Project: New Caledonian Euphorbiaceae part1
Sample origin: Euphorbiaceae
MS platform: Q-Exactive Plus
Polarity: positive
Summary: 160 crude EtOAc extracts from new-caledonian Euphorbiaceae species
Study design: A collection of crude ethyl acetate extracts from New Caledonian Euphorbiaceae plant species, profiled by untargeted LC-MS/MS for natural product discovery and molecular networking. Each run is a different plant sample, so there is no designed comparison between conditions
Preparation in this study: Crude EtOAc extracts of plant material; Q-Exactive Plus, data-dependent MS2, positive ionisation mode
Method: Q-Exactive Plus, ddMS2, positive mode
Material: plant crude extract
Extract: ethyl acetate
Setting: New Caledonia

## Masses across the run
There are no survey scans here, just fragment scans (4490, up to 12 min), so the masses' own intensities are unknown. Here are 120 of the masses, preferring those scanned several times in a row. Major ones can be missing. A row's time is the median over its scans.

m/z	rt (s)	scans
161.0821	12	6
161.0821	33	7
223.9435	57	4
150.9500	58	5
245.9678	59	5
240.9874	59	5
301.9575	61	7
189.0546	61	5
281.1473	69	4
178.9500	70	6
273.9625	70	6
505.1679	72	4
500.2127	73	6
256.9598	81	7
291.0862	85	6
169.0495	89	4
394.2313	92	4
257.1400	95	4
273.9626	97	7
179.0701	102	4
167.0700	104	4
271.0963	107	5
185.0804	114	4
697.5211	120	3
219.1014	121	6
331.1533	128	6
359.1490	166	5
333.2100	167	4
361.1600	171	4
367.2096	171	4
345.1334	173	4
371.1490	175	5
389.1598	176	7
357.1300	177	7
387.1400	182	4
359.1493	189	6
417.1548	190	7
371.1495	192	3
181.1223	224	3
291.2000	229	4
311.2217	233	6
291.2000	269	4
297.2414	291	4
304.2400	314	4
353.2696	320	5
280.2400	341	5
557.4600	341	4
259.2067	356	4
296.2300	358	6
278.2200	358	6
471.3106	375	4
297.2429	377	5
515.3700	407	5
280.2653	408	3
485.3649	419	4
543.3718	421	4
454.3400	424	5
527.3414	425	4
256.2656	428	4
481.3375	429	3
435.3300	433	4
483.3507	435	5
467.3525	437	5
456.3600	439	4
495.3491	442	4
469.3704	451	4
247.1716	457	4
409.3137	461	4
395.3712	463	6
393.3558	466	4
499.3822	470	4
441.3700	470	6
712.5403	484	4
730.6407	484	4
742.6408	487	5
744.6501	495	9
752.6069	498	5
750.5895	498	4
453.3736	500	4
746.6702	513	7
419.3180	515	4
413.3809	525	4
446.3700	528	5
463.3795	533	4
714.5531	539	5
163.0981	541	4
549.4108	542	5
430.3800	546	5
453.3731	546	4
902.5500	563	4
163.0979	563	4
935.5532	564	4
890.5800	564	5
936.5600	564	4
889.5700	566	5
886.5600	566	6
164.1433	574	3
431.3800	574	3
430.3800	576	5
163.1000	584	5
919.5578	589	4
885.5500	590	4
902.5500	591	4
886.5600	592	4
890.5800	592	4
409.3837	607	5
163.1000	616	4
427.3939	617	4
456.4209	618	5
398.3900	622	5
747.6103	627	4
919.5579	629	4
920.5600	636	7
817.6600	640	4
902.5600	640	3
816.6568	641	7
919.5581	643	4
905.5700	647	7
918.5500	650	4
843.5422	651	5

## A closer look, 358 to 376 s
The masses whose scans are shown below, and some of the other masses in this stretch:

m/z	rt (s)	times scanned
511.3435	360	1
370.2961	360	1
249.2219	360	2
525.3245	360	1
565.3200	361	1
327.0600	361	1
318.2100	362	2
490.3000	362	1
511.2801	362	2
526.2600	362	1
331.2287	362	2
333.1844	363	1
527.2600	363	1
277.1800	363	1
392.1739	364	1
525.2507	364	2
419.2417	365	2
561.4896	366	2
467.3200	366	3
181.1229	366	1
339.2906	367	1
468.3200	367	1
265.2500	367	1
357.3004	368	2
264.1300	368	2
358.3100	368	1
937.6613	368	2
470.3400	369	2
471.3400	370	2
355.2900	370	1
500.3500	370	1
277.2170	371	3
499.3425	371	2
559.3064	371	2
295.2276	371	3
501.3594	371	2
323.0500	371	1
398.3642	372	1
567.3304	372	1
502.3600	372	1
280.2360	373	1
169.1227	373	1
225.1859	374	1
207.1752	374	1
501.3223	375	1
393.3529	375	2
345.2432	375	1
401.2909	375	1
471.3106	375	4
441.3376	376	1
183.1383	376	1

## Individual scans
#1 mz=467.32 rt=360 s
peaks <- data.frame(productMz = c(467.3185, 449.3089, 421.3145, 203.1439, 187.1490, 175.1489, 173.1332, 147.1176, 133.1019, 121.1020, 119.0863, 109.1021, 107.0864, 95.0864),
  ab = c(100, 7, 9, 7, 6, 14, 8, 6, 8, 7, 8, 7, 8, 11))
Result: By mass alone: 173.1332 C13H17+, 119.0863 C9H11+, 109.1021 C8H13+, 107.0864 C8H11+, 95.0864 C7H11+. No confident formula. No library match.

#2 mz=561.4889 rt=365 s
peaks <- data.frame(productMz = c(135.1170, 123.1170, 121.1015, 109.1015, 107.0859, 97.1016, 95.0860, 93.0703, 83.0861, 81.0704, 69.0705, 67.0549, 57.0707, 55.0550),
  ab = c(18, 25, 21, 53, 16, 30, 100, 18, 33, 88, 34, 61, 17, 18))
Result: Level 3: C18H32O2 | [2M+H]+ | FA 18:2 or isomer. Belongs to fatty acid.
Peak formulas, by exact mass:
109.1015 = C8H13+
107.0859 = C8H11+
97.1016 = C7H13+
95.0860 = C7H11+
93.0703 = C7H9+
83.0861 = C6H11+
81.0704 = C6H9+

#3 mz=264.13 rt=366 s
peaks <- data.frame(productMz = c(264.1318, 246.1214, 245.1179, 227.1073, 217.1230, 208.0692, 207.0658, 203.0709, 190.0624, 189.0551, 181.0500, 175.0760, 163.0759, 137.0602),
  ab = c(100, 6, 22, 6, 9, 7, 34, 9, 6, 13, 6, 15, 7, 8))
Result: No confident formula. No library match.

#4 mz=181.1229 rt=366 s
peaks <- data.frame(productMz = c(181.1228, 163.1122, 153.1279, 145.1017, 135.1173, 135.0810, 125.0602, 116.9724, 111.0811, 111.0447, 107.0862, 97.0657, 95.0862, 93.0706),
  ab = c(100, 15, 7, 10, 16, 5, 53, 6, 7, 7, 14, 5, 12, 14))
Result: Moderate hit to Dihydroactinidiolide, CC1(C)CCCC2(C)OC(=O)C=C12; C11H16O2 as [M+H]+. The formula is firmer than the structure. Class: Benzofurans.
Peak formulas, by exact mass:
181.1228 = C11H17O2+ precursor
163.1122 = C11H15O+ (H2O lost)
153.1279 = C10H17O+ (CO lost)
125.0602 = C7H9O2+ (C4H8 lost)
111.0447 = C6H7O2+ (C5H10 lost)
107.0862 = C8H11+ (C3H6O2 lost)
97.0657 = C6H9O+ (C5H8O lost)
95.0862 = C7H11+ (C4H6O2 lost)
93.0706 = C7H9+ (C4H8O2 lost)

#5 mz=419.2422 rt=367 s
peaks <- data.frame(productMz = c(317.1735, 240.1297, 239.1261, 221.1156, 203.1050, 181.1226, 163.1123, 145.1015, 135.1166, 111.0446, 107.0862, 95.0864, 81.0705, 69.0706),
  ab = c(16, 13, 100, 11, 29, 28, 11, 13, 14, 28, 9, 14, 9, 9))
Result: By mass alone: 107.0862 C8H11+, 95.0864 C7H11+, 81.0705 C6H9+, 69.0706 C5H9+. No confident formula. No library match.

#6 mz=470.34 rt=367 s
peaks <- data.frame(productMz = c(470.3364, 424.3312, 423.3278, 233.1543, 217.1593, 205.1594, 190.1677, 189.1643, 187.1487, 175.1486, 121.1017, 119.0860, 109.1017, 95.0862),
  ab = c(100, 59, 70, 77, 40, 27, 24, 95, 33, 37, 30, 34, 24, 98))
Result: By mass alone: 119.0860 C9H11+, 109.1017 C8H13+, 95.0862 C7H11+. No confident formula. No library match.

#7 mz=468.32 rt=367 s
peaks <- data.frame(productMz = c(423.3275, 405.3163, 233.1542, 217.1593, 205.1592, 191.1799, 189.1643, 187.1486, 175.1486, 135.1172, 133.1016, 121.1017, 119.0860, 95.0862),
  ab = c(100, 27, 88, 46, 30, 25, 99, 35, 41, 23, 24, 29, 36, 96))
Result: Best ion formula, uncertain: C30H43O4+. The selected precursor is its M+1 isotope peak. Estimated probability 0.83.

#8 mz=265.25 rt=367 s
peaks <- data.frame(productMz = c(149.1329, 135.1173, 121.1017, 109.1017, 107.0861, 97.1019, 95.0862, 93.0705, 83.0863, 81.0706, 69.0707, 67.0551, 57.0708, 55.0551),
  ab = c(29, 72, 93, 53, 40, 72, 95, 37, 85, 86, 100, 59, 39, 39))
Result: By mass alone: 57.0708 C4H9+, 55.0551 C4H7+. No confident formula. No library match.

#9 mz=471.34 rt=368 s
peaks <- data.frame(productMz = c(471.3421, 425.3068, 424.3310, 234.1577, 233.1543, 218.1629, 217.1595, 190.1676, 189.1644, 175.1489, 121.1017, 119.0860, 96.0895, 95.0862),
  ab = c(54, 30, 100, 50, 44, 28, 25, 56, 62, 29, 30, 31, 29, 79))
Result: By mass alone: 119.0860 C9H11+, 95.0862 C7H11+. No confident formula. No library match.

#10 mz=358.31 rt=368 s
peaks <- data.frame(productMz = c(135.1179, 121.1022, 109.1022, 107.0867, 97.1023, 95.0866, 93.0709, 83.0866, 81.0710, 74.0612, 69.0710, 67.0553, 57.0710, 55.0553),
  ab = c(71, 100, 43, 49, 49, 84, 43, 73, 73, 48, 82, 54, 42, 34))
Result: By mass alone: 109.1022 C8H13+, 107.0867 C8H11+, 97.1023 C7H13+, 95.0866 C7H11+, 93.0709 C7H9+, 83.0866 C6H11+, 81.0710 C6H9+, 74.0612 C3H8NO+, 69.0710 C5H9+, 67.0553 C5H7+, 57.0710 C4H9+, 55.0553 C4H7+. No confident formula. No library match.

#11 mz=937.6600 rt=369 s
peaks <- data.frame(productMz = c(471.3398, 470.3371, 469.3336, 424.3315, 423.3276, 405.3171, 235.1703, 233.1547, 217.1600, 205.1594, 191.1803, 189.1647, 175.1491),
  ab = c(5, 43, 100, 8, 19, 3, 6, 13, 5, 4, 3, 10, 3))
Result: [2M+H]+ of C30H44O4. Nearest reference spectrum 3-oxoglycyrrhetinic acid, CC1(C(=O)O)CCC2(C)CCC3(C)C(=CC(=O)C4C5(C)CCC(=O)C(C)(C)C5CCC43C)C2C1; the fit is partial, so an isomer is as likely.
Peak formulas, by exact mass:
469.3336 = C30H45O4+
423.3276 = C29H43O2+
405.3171 = C29H41O+
235.1703 = C15H23O2+
233.1547 = C15H21O2+
217.1600 = C15H21O+
205.1594 = C14H21O+
189.1647 = C14H21+
175.1491 = C13H19+

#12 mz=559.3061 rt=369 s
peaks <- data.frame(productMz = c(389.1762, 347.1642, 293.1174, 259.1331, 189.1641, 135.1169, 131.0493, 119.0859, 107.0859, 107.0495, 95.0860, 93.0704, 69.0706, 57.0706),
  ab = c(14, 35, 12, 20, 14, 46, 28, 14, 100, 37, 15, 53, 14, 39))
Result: By mass alone: 119.0859 C9H11+, 107.0859 C8H11+, 95.0860 C7H11+, 93.0704 C7H9+, 69.0706 C5H9+, 57.0706 C4H9+. No confident formula. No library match.

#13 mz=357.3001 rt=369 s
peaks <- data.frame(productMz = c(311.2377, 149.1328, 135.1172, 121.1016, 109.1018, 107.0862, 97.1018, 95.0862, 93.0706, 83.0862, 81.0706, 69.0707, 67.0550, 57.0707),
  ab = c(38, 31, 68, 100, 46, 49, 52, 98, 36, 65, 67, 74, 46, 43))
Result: C21H40O4, seen as [M+H]+: MG 18:1.
Peak formulas, by exact mass:
149.1328 = C11H17+
109.1018 = C8H13+
107.0862 = C8H11+
97.1018 = C7H13+
95.0862 = C7H11+
93.0706 = C7H9+
83.0862 = C6H11+
81.0706 = C6H9+
69.0707 = C5H9+
67.0550 = C5H7+
57.0707 = C4H9+

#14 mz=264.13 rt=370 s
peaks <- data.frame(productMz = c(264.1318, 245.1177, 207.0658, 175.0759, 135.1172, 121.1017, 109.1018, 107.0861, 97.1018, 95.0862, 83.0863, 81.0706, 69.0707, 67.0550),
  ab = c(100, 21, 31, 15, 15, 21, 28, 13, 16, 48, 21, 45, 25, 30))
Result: No confident formula. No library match.

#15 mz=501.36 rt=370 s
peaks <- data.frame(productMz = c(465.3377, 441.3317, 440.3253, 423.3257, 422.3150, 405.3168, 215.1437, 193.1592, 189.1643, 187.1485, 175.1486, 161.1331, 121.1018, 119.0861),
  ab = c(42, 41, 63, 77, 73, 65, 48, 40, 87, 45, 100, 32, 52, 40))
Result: By mass alone: 161.1331 C12H17+, 119.0861 C9H11+. No confident formula. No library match.

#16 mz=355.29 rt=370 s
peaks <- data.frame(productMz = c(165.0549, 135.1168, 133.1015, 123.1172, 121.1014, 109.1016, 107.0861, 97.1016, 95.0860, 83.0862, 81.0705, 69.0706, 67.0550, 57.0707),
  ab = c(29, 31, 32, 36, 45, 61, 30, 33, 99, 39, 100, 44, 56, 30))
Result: By mass alone: 109.1016 C8H13+, 107.0861 C8H11+, 97.1016 C7H13+, 95.0860 C7H11+, 83.0862 C6H11+, 81.0705 C6H9+, 69.0706 C5H9+, 67.0550 C5H7+, 57.0707 C4H9+. No confident formula. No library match.

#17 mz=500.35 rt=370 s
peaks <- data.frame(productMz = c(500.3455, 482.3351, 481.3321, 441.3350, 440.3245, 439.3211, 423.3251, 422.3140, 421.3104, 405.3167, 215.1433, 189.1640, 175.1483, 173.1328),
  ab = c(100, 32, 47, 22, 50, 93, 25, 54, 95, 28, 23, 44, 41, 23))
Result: Likely formula C31H46O5 ([M+H]+, ion C31H47O5+). The selected precursor is its M+1 isotope peak. Estimated probability 0.72.

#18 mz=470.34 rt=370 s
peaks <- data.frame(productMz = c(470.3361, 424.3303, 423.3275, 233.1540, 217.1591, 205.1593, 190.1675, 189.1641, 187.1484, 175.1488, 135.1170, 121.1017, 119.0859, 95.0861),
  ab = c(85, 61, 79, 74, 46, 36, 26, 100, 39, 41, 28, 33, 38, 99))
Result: By mass alone: 119.0859 C9H11+, 95.0861 C7H11+. No confident formula. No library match.

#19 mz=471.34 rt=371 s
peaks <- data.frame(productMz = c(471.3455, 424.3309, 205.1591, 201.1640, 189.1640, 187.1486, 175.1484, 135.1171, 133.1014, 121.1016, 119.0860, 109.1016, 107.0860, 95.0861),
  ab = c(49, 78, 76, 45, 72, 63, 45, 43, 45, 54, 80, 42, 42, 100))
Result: By mass alone: 119.0860 C9H11+, 109.1016 C8H13+, 107.0860 C8H11+, 95.0861 C7H11+. No confident formula. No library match.

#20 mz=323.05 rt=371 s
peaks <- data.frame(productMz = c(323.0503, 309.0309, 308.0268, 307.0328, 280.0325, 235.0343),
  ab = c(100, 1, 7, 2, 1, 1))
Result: No confident formula. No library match.

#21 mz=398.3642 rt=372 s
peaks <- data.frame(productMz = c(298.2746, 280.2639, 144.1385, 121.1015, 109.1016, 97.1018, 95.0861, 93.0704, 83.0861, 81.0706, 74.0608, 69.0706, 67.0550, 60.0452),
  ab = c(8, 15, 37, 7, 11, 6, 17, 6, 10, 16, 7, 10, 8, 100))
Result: By mass alone: 109.1016 C8H13+, 97.1018 C7H13+, 95.0861 C7H11+, 93.0704 C7H9+, 83.0861 C6H11+, 81.0706 C6H9+, 74.0608 C3H8NO+, 69.0706 C5H9+, 67.0550 C5H7+, 60.0452 C2H6NO+. No confident formula. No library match.

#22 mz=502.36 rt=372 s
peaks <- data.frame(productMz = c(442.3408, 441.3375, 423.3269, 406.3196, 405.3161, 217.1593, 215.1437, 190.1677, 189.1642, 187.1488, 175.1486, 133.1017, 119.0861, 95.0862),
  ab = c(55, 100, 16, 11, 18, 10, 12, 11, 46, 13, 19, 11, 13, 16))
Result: Best ion formula, uncertain: C31H49O5+. The selected precursor is its M+1 isotope peak. Estimated probability 0.65.

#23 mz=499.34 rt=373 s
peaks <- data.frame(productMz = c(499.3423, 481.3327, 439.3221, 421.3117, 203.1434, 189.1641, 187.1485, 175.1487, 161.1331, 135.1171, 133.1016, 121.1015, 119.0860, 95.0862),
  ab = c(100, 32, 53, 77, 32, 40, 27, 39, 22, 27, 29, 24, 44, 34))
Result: By mass alone: 161.1331 C12H17+, 119.0860 C9H11+, 95.0862 C7H11+. No confident formula. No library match.

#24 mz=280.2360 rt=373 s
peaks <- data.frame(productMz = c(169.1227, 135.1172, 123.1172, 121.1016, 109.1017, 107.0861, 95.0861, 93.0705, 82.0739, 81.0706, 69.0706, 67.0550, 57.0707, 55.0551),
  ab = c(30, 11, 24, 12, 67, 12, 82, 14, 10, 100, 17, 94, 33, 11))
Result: The ion is C18H31O2+. The selected precursor is its M+1 isotope peak. Estimated probability 0.95.

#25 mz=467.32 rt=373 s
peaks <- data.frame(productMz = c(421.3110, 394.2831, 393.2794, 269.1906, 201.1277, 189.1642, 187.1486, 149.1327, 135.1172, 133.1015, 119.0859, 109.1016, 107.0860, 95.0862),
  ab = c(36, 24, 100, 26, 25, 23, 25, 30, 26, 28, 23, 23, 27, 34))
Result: By mass alone: 149.1327 C11H17+, 119.0859 C9H11+, 109.1016 C8H13+, 107.0860 C8H11+, 95.0862 C7H11+. No confident formula. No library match.

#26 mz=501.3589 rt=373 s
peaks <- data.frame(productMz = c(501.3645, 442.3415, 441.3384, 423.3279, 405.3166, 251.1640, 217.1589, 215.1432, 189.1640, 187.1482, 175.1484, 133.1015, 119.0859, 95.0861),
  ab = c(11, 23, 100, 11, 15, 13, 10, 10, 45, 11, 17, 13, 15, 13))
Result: By mass alone: 119.0859 C9H11+, 95.0861 C7H11+. No confident formula. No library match.

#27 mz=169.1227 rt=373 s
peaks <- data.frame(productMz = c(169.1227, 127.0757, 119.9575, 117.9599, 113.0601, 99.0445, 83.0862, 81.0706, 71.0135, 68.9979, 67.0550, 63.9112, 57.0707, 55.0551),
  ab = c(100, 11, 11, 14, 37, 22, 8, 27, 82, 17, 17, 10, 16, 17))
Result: By mass alone: 83.0862 C6H11+, 81.0706 C6H9+, 71.0135 C3H3O2+, 67.0550 C5H7+, 57.0707 C4H9+, 55.0551 C4H7+. No confident formula. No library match.

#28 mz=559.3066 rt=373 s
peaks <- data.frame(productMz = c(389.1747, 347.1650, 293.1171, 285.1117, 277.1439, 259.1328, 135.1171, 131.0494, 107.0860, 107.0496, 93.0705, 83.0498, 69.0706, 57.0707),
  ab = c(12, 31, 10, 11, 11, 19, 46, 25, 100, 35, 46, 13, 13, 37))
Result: By mass alone: 107.0860 C8H11+, 93.0705 C7H9+, 69.0706 C5H9+, 57.0707 C4H9+. No confident formula. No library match.

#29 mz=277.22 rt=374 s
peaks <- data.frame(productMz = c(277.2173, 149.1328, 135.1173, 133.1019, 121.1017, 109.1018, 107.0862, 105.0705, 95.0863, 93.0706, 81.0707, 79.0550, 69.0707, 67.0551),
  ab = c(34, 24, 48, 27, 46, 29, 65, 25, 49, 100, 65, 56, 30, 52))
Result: By mass alone: 69.0707 C5H9+, 67.0551 C5H7+. No confident formula. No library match.

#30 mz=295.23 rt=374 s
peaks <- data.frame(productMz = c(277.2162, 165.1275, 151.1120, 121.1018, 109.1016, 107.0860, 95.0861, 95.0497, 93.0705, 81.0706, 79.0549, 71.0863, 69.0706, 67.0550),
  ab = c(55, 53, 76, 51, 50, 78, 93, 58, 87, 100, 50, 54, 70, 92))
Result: By mass alone: 95.0861 C7H11+, 93.0705 C7H9+, 81.0706 C6H9+, 79.0549 C6H7+, 71.0863 C5H11+, 69.0706 C5H9+, 67.0550 C5H7+. No confident formula. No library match.

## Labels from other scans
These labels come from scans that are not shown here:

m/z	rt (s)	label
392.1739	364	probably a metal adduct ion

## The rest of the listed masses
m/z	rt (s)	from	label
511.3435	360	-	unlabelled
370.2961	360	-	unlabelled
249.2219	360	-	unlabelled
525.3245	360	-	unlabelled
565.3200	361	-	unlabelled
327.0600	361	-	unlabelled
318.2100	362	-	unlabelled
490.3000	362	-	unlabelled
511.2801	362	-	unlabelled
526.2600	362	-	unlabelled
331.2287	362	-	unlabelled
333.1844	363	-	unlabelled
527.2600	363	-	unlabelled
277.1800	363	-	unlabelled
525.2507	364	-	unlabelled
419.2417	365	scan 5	unlabelled
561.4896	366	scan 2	tentatively FA 18:2 or an isomer, C18H32O2 [2M+H]+
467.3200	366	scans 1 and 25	unlabelled
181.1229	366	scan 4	tentatively Dihydroactinidiolide or an isomer, C11H16O2 [M+H]+
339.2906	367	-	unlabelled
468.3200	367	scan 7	perhaps an isotope peak of C30H43O4+
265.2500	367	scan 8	unlabelled
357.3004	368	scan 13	putatively MG 18:1, C21H40O4 [M+H]+
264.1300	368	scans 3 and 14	unlabelled
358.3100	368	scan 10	unlabelled
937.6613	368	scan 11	tentatively 3-oxoglycyrrhetinic acid or an isomer, C30H44O4 [2M+H]+
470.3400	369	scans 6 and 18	unlabelled
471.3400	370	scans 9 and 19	unlabelled
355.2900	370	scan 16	unlabelled
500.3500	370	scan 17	perhaps an isotope peak of C31H47O5+
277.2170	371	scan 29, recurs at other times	unlabelled (perhaps background, or a peak's tail)
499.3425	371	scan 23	unlabelled
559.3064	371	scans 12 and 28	unlabelled
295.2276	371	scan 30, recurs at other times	unlabelled (perhaps background, or a peak's tail)
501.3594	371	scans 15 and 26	unlabelled
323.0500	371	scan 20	unlabelled
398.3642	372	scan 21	unlabelled
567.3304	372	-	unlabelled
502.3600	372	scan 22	perhaps an isotope peak of C31H49O5+
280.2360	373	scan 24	perhaps an isotope peak of C18H31O2+
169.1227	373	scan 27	unlabelled
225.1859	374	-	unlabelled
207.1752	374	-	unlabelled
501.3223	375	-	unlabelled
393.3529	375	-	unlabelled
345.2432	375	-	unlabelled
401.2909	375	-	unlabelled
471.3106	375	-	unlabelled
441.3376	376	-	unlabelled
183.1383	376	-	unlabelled